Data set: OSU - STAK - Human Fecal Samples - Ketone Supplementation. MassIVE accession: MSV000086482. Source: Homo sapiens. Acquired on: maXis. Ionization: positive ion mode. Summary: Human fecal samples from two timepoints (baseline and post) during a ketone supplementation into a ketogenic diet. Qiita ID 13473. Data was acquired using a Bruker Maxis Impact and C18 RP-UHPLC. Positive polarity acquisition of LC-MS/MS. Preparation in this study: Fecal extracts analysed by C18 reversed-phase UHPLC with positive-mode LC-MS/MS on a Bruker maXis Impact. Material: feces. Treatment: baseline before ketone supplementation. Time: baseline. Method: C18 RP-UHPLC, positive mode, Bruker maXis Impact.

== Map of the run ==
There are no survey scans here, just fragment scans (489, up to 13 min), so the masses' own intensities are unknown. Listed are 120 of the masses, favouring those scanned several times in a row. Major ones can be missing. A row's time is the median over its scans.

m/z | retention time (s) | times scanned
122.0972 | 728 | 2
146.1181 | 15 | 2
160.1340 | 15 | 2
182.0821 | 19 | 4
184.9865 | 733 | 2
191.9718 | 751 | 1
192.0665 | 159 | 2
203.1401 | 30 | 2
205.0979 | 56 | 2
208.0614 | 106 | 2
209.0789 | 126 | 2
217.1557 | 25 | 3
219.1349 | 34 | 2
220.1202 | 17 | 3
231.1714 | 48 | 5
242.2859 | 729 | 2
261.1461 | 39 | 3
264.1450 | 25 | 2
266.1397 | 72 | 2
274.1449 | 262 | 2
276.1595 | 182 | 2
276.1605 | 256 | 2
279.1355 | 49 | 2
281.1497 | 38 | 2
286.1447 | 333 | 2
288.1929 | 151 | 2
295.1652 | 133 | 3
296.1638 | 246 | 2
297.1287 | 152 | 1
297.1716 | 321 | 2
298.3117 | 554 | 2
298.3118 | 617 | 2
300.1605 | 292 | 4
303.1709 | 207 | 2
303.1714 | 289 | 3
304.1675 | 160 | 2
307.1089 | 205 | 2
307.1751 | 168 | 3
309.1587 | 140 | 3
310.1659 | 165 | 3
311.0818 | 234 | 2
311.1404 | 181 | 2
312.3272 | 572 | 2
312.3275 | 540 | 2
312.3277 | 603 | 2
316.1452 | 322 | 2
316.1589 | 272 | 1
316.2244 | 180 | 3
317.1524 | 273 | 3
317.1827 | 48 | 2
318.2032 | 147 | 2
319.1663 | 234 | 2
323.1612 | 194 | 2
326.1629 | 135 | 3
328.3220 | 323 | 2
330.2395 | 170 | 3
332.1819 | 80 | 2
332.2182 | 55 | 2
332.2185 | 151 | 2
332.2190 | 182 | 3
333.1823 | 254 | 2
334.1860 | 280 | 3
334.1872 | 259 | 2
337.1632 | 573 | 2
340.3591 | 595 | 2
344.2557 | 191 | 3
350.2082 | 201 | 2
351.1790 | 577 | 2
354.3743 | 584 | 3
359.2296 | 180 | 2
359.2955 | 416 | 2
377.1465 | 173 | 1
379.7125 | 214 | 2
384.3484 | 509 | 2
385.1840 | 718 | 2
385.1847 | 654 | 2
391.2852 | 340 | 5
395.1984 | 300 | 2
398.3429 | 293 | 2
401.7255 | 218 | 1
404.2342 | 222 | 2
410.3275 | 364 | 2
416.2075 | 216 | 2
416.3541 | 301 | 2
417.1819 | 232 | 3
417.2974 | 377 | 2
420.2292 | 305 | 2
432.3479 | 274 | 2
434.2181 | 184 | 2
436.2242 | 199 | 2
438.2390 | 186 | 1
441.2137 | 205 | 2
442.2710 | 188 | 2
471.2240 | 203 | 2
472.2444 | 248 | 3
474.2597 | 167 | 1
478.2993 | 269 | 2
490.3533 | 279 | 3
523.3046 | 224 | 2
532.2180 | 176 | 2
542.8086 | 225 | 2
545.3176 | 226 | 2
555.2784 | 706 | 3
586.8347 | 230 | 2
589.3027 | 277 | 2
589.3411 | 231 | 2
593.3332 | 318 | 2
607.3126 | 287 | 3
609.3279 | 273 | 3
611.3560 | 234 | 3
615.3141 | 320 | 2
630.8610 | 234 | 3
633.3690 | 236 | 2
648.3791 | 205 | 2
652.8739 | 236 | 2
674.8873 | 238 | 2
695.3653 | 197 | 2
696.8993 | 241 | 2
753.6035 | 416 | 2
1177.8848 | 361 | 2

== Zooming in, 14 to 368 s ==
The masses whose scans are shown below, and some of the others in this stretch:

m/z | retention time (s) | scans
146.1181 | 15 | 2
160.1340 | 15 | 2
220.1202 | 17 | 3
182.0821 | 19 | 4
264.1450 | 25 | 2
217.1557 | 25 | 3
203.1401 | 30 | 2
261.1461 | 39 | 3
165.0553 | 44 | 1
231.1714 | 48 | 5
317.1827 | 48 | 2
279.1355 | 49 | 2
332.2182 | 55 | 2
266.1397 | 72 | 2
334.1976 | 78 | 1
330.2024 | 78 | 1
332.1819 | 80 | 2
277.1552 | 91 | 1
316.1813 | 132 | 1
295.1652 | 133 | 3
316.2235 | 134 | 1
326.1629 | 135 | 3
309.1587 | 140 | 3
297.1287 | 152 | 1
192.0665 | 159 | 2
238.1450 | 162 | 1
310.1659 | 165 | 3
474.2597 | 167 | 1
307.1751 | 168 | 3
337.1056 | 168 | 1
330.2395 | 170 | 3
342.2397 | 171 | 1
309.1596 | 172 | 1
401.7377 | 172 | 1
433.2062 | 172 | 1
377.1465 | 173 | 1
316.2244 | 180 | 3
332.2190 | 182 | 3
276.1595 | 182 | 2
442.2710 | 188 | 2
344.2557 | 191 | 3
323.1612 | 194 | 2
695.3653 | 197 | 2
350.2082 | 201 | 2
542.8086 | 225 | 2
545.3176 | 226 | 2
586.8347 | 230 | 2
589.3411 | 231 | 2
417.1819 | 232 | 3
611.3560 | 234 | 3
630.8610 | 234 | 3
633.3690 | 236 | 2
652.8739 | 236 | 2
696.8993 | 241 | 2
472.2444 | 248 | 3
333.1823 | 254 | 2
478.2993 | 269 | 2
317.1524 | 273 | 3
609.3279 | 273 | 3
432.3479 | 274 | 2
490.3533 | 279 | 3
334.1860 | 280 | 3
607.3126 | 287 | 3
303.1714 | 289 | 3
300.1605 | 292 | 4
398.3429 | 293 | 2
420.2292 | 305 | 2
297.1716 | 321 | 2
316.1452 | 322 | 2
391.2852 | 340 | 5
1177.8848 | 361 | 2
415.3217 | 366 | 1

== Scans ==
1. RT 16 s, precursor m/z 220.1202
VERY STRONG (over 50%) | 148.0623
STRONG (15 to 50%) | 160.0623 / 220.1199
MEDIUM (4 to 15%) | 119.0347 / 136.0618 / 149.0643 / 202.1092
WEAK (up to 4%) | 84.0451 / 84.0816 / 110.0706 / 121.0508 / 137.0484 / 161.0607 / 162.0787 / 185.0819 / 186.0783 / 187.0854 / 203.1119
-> Tentatively Zeatin, CC(=CCNc1nc[nH]c2ncnc1-2)CO (C10H13N5O, [M+H]+).
Candidates for C10H13N5O [M+H]+, with the chance of each: Zeatin, CC(=CCNc1nc[nH]c2ncnc1-2)CO 0.58; 3-ethyl-1-(7H-purin-6-yl)azetidin-3-ol, CCC1(O)CN(c2ncnc3nc[nH]c23)C1 0.09; none of these 0.33

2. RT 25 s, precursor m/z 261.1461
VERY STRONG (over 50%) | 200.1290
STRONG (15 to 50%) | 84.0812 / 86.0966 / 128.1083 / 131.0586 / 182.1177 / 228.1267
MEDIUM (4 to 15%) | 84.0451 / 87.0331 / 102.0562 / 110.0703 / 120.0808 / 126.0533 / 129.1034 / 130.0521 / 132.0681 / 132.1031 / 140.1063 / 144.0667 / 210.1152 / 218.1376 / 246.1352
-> Assigned ions: 200.1290 C10H18NO3+, 182.1177 C10H16NO2+, 128.1083 C7H14NO+, 86.0966 C5H12N+, 84.0812 C5H10N+, 84.0451 C4H6NO+. Ion formula probably C11H21N2O5+.

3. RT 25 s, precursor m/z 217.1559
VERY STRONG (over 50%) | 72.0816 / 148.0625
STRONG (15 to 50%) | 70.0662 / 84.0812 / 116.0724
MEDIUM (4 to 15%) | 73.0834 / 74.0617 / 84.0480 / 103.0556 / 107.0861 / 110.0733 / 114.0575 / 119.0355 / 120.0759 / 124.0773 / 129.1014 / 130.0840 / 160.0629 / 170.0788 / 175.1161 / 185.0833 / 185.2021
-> Likely formula C10H20N2O3 ([M+H]+, ion C10H21N2O3+). Likely class: Carboxylic acids and derivatives. This scan alone may not settle the call.

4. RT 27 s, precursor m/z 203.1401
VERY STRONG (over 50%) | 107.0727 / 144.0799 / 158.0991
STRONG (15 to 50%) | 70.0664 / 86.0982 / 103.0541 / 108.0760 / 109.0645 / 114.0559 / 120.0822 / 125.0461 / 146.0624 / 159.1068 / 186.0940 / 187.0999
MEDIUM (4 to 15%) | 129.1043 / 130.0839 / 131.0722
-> Composition C9H19N2O3+; not identified further. This scan alone may not settle the call. Some main peaks are unassigned, so the spectrum may be mixed.

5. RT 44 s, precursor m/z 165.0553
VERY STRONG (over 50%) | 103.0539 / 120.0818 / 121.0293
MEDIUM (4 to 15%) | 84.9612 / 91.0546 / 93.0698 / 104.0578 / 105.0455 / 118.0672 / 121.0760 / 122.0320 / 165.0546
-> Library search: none. No formula scored well. Mass differences fit C2H2O3 to 91.0546. Low-mass fragments fit 93.0698 C7H9+, 91.0546 C7H7+.

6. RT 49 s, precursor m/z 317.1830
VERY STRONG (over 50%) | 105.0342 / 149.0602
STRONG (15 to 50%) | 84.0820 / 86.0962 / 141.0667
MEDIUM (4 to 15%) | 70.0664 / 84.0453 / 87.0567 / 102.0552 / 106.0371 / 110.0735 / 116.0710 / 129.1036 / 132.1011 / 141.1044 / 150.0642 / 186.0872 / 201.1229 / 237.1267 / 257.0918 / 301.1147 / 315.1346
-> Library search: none. Ranked ion formulas (unconfirmed): C13H25N4O5+ 0.15. Low-mass fragments fit 116.0710 C5H10NO2+, 87.0567 C3H7N2O+, 86.0962 C5H12N+, 84.0820 C5H10N+, 84.0453 C4H6NO+.

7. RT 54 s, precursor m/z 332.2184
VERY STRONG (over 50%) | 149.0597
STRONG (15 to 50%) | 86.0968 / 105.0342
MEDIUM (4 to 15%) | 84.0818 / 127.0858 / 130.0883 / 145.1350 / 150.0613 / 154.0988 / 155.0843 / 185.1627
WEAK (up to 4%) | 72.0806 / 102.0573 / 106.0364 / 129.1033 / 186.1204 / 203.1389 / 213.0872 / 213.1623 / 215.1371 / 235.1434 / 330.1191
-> Ion formula probably C15H30N3O5+. This scan alone may not settle the call.

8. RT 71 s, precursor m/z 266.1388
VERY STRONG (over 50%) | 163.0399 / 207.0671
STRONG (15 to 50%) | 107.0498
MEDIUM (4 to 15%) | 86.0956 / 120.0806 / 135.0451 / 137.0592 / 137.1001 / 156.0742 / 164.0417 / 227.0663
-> Peaks explained: 207.0671 C11H11O4+, 163.0399 C9H7O3+, 137.0592 C8H9O2+, 135.0451 C8H7O2+, 120.0806 C8H10N+, 107.0498 C7H7O+. Tentatively Caffeoylcholine, C[N+](C)(C)CCOC(=O)C=Cc1ccc(O)c(O)c1 (C14H20NO4, [M]+). Likely class: Cinnamic acids and derivatives.
Candidates for C14H20NO4 [M]+, with the chance of each: Caffeoylcholine, C[N+](C)(C)CCOC(=O)C=Cc1ccc(O)c(O)c1 0.66; none of these 0.34

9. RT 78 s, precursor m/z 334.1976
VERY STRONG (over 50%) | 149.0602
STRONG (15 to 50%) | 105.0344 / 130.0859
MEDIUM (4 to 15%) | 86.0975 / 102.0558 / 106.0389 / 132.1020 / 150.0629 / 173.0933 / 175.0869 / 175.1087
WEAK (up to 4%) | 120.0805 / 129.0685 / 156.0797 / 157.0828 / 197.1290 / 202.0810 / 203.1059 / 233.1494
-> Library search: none. Ranked ion formulas (unconfirmed): C14H28N3O6+ 0.47. Low-mass fragments fit 102.0558 C4H8NO2+, 86.0975 C5H12N+.

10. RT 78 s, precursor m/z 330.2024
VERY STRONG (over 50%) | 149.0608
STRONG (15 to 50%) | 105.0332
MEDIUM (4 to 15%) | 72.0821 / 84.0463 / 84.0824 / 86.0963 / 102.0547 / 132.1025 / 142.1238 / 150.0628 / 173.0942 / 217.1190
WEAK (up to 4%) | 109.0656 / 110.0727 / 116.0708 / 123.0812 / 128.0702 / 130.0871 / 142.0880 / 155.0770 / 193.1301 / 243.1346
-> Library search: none. Ranked ion formulas (unconfirmed): C15H28N3O5+ 0.12. Low-mass fragments fit 102.0547 C4H8NO2+, 86.0963 C5H12N+.

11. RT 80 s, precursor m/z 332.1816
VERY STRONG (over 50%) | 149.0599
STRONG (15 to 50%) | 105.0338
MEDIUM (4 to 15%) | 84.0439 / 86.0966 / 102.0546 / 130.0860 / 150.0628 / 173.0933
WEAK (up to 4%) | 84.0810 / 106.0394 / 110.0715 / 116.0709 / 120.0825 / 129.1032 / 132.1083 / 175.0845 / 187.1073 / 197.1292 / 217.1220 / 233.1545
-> Likely formula C14H25N3O6 ([M+H]+, ion C14H26N3O6+). This scan alone may not settle the call.

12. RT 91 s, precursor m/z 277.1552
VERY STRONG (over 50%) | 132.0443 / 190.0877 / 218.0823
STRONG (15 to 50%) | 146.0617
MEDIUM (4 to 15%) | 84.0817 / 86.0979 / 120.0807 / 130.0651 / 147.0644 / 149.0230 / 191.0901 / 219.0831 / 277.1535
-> Ion formula probably C15H21N2O3+.
Candidates for C15H21N2O3 [M]+, with the chance of each: C[N+](C)(C)CCOC(=O)CC1C(=O)Nc2ccccc21 (in silico) 0.13; none of these 0.87

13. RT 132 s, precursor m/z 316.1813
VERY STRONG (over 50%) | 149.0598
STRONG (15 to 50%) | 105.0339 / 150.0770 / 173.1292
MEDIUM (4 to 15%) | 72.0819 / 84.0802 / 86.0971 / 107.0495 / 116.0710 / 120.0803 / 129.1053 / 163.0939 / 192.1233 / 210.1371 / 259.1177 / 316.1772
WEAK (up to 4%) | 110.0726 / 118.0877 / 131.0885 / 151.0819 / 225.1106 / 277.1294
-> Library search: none. No formula scored well. Low-mass fragments fit 86.0971 C5H12N+, 84.0802 C5H10N+, 72.0819 C4H10N+.

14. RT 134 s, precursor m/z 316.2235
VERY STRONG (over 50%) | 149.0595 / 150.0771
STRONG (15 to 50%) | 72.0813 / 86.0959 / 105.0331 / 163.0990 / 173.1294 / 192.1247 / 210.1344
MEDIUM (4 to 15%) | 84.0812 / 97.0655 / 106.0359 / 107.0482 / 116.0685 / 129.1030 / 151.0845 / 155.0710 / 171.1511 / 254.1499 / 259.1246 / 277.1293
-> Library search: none. No formula scored well. Low-mass fragments fit 86.0959 C5H12N+, 84.0812 C5H10N+, 72.0813 C4H10N+.

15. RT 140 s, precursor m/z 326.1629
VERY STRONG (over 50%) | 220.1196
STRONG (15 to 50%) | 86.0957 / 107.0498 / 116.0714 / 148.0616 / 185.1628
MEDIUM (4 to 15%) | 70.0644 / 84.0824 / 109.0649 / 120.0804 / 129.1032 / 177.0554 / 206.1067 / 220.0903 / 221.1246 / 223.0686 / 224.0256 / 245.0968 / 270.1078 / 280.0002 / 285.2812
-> Ion formula probably C17H20N5O2+.
Candidates for C17H19N5O2 [M+H]+, with the chance of each: 4-[[[9-(oxan-2-yl)purin-6-yl]amino]methyl]phenol, Oc1ccc(CNc2ncnc3c2ncn3C2CCCCO2)cc1 0.43; 2-[[[9-(oxan-2-yl)purin-6-yl]amino]methyl]phenol, Oc1ccccc1CNc1ncnc2c1ncn2C1CCCCO1 0.03; none of these 0.54

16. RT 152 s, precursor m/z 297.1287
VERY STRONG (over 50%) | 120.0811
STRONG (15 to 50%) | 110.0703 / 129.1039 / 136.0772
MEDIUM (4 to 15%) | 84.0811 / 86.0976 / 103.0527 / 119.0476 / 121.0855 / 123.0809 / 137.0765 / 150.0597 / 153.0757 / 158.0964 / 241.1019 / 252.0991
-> [M+H]+ of C14H20N2O3S; a weak lead is H-Phe-Met-OH, CSCCC(NC(=O)C(N)Cc1ccccc1)C(=O)O or something close to it.

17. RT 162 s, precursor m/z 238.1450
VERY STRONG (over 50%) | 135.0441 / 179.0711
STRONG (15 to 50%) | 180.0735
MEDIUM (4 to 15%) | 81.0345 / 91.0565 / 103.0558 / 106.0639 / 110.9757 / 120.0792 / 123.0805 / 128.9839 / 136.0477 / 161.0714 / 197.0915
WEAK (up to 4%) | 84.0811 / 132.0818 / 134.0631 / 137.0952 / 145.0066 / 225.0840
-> Fragment formulas: 179.0711 C10H11O3+, 135.0441 C8H7O2+. Likely formula C13H20NO3 ([M]+, ion C13H20NO3+).
Candidates for C13H20NO3 [M]+, with the chance of each: 2-(4-methoxybenzoyl)oxyethyl-trimethylazanium, COc1ccc(C(=O)OCC[N+](C)(C)C)cc1 0.35; 2-(2-methoxybenzoyl)oxyethyl-trimethylazanium, COc1ccccc1C(=O)OCC[N+](C)(C)C 0.27; none of these 0.38

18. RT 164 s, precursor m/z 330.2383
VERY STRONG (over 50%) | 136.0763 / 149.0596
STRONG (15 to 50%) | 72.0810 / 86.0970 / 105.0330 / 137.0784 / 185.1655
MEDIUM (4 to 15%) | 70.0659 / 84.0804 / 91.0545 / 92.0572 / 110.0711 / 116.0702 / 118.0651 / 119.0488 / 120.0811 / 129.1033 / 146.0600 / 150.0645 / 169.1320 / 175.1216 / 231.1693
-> Fragments: 149.0596 C9H9O2+, 136.0763 C8H10NO+, 86.0970 C5H12N+. Ion formula probably C16H32N3O4+.

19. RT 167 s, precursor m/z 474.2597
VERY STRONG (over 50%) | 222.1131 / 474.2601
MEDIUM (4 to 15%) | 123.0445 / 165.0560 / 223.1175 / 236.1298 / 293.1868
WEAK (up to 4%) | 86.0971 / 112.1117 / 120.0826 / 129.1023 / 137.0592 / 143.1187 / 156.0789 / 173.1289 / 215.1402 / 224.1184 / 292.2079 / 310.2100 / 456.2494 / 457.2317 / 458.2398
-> Fragments: 236.1298 C13H18NO3+, 222.1131 C12H16NO3+, 165.0560 C9H9O3+, 123.0445 C7H7O2+. Likely Di-dihydrocaffeoyl spermidine, O=C(CCc1ccc(O)c(O)c1)NCCCCNCCCNC(=O)CCc1ccc(O)c(O)c1 (C25H35N3O6, [M+H]+).
Candidates for C25H35N3O6 [M+H]+, with the chance of each: Di-dihydrocaffeoyl spermidine, O=C(CCc1ccc(O)c(O)c1)NCCCCNCCCNC(=O)CCc1ccc(O)c(O)c1 0.79; NCCCCN(CCCNC(=O)CCc1ccc(O)c(O)c1)C(=O)CCc1ccc(O)c(O)c1 0.06; NCCCNCCCCN(C(=O)CCc1ccc(O)c(O)c1)C(=O)CCc1ccc(O)c(O)c1 0.03; NCCCN(CCCCNC(=O)CCc1ccc(O)c(O)c1)C(=O)CCc1ccc(O)c(O)c1 0.03; none of these 0.09

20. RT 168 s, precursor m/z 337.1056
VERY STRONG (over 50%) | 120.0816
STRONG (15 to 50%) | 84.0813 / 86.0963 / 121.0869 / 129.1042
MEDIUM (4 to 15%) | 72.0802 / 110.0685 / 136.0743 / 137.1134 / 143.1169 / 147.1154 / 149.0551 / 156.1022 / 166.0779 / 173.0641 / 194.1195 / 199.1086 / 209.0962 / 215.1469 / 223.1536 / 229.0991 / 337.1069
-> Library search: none. No formula scored well. Low-mass fragments fit 120.0816 C8H10N+, 86.0963 C5H12N+, 84.0813 C5H10N+, 72.0802 C4H10N+.

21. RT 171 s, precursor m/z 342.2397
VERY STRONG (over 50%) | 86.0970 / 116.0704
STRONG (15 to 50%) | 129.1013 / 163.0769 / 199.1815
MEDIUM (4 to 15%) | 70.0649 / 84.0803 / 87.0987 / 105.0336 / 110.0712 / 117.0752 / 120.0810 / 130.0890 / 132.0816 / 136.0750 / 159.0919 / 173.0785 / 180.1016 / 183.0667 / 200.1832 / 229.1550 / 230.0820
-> Assigned ions: 199.1815 C11H23N2O+, 129.1013 C6H13N2O+, 116.0704 C5H10NO2+, 86.0970 C5H12N+. [M+H]+ of C17H31N3O4; a weak lead is Ile-Ile-Pro, CCC(C)C(N)C(=O)NC(C(=O)N1CCCC1C(=O)O)C(C)CC or something close to it. Likely class: Carboxylic acids and derivatives.
Candidates for C17H31N3O4 [M+H]+, with the chance of each: Ile-Ile-Pro, CCC(C)C(N)C(=O)NC(C(=O)N1CCCC1C(=O)O)C(C)CC 0.23; Ile-Leu-Pro, CCC(C)C(N)C(=O)NC(CC(C)C)C(=O)N1CCCC1C(=O)O 0.08; Leu-Ile-Pro, CCC(C)C(NC(=O)C(N)CC(C)C)C(=O)N1CCCC1C(=O)O 0.05; Leu-Leu-Pro, CC(C)CC(N)C(=O)NC(CC(C)C)C(=O)N1CCCC1C(=O)O 0.05; none of these 0.59

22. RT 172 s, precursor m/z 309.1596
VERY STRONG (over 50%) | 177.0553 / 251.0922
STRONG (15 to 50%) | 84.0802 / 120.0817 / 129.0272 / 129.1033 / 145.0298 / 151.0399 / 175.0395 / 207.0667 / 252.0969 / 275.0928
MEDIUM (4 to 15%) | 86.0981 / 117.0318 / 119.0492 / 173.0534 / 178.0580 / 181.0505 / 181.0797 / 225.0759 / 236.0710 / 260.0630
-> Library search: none. No formula scored well. Low-mass fragments fit 129.1033 C6H13N2O+, 120.0817 C8H10N+, 84.0802 C5H10N+.

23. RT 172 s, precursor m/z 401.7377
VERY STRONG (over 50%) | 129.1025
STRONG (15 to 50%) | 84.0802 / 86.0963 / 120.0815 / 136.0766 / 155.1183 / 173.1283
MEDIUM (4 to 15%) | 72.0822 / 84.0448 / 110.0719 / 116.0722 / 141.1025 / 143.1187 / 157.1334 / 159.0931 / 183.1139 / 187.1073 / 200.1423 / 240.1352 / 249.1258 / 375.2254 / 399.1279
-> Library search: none. No formula scored well. Low-mass fragments fit 120.0815 C8H10N+, 116.0722 C5H10NO2+, 86.0963 C5H12N+, 84.0802 C5H10N+, 72.0822 C4H10N+.

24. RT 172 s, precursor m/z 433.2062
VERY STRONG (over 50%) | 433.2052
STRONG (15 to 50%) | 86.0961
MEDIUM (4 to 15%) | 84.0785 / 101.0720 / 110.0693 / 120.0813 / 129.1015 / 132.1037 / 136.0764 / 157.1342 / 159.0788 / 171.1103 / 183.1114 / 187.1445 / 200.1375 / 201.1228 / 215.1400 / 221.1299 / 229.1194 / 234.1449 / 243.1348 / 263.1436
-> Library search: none. No formula scored well. Low-mass fragments fit 120.0813 C8H10N+, 101.0720 C4H9N2O+, 86.0961 C5H12N+.

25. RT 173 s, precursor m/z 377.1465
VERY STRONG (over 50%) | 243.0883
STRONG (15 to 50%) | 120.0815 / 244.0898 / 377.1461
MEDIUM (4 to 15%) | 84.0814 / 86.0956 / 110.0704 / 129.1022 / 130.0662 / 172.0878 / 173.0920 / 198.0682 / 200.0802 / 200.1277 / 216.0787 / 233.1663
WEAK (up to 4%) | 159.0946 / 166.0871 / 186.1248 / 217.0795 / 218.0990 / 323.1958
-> Fragment formulas: 172.0878 C10H10N3+, 120.0815 C8H10N+. Likely Riboflavin, Cc1cc2nc3c(=O)[nH]c(=O)nc-3n(CC(O)C(O)C(O)CO)c2cc1C (C17H20N4O6, [M+H]+).
Candidates for C17H20N4O6 [M+H]+, with the chance of each: Riboflavin, Cc1cc2nc3c(=O)[nH]c(=O)nc-3n(CC(O)C(O)C(O)CO)c2cc1C 0.90; none of these 0.10

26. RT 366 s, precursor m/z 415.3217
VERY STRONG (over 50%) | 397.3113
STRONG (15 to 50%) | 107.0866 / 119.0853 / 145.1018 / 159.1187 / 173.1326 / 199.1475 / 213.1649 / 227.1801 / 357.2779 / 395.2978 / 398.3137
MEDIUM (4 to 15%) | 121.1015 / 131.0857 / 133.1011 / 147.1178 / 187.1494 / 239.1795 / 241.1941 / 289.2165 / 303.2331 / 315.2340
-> Neutral formula C27H46O5 ([M+H-2H2O]+); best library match trihydroxycholestanoic acid, SMILES C12(C)C(O)CC3C(C(O)CC4CC(O)CCC43C)C1CCC2C(C)CCCC(C)C(=O)O. A positional isomer or stereoisomer could give the same spectrum.

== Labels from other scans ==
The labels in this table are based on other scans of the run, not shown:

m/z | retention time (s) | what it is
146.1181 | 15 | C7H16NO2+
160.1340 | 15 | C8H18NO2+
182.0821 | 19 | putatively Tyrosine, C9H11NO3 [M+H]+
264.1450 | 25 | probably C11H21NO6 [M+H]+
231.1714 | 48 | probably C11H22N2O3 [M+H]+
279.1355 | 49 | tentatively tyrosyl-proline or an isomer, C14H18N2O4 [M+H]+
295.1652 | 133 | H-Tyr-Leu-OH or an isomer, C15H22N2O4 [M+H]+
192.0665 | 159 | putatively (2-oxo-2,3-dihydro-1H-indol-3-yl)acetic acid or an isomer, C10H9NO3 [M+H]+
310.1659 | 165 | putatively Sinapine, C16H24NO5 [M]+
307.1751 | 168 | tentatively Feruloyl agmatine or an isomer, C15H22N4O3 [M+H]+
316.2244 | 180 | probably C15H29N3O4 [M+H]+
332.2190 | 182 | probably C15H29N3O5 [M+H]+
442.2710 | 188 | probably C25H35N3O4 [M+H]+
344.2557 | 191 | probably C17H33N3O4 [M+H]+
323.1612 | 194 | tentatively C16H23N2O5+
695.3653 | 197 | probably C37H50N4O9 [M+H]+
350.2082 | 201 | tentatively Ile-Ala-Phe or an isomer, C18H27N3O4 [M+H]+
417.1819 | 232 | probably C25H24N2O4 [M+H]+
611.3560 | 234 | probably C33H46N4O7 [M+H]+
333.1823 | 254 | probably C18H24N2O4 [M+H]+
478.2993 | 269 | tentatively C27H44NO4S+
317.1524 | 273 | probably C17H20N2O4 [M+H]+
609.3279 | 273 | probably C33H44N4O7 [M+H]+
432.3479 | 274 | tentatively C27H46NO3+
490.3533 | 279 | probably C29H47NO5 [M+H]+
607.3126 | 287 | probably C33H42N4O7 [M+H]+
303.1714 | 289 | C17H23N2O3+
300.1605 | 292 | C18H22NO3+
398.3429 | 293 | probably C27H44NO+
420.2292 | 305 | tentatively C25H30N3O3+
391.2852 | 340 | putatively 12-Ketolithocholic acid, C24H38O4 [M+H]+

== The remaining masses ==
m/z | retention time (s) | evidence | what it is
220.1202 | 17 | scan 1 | tentatively Zeatin, C10H13N5O [M+H]+
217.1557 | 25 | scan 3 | probably C10H20N2O3 [M+H]+
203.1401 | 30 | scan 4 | probably C9H19N2O3+ (the spectrum may be mixed)
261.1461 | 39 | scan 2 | tentatively C11H21N2O5+
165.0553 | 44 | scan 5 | unlabelled
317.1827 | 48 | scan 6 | unlabelled
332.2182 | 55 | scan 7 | tentatively C15H30N3O5+
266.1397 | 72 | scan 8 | tentatively Caffeoylcholine, C14H20NO4 [M]+
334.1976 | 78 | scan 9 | unlabelled
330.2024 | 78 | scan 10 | unlabelled
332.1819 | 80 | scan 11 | probably C14H25N3O6 [M+H]+
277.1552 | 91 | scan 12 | tentatively C15H21N2O3+
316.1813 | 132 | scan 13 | unlabelled
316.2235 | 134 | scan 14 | unlabelled
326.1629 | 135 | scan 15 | tentatively C17H20N5O2+
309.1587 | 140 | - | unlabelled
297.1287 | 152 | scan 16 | tentatively H-Phe-Met-OH or an isomer, C14H20N2O3S [M+H]+
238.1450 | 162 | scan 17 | probably C13H20NO3 [M]+
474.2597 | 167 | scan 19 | likely Di-dihydrocaffeoyl spermidine, C25H35N3O6 [M+H]+
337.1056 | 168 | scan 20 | unlabelled
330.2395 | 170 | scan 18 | tentatively C16H32N3O4+
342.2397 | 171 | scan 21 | tentatively Ile-Ile-Pro or an isomer, C17H31N3O4 [M+H]+
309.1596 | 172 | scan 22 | unlabelled
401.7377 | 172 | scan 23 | unlabelled
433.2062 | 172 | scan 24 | unlabelled
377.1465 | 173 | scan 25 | likely Riboflavin, C17H20N4O6 [M+H]+
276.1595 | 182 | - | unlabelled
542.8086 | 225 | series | probably a PEG-type polymer or detergent, in a series with steps of C2H4O
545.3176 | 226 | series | probably a PEG-type polymer or detergent, in a series with steps of C2H4O
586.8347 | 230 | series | probably a PEG-type polymer or detergent, in a series with steps of C2H4O
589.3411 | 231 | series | probably a PEG-type polymer or detergent, in a series with steps of C2H4O
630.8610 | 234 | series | probably a PEG-type polymer or detergent, in a series with steps of C2H4O
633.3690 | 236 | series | probably a PEG-type polymer or detergent, in a series with steps of C2H4O
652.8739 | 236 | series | probably a PEG-type polymer or detergent, in a series with steps of C2H4O
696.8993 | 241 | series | probably a PEG-type polymer or detergent, in a series with steps of C2H4O
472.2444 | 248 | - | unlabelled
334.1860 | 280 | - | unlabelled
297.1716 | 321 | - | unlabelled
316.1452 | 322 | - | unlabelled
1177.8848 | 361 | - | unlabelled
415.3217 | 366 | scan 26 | putatively trihydroxycholestanoic acid, C27H46O5 [M+H-2H2O]+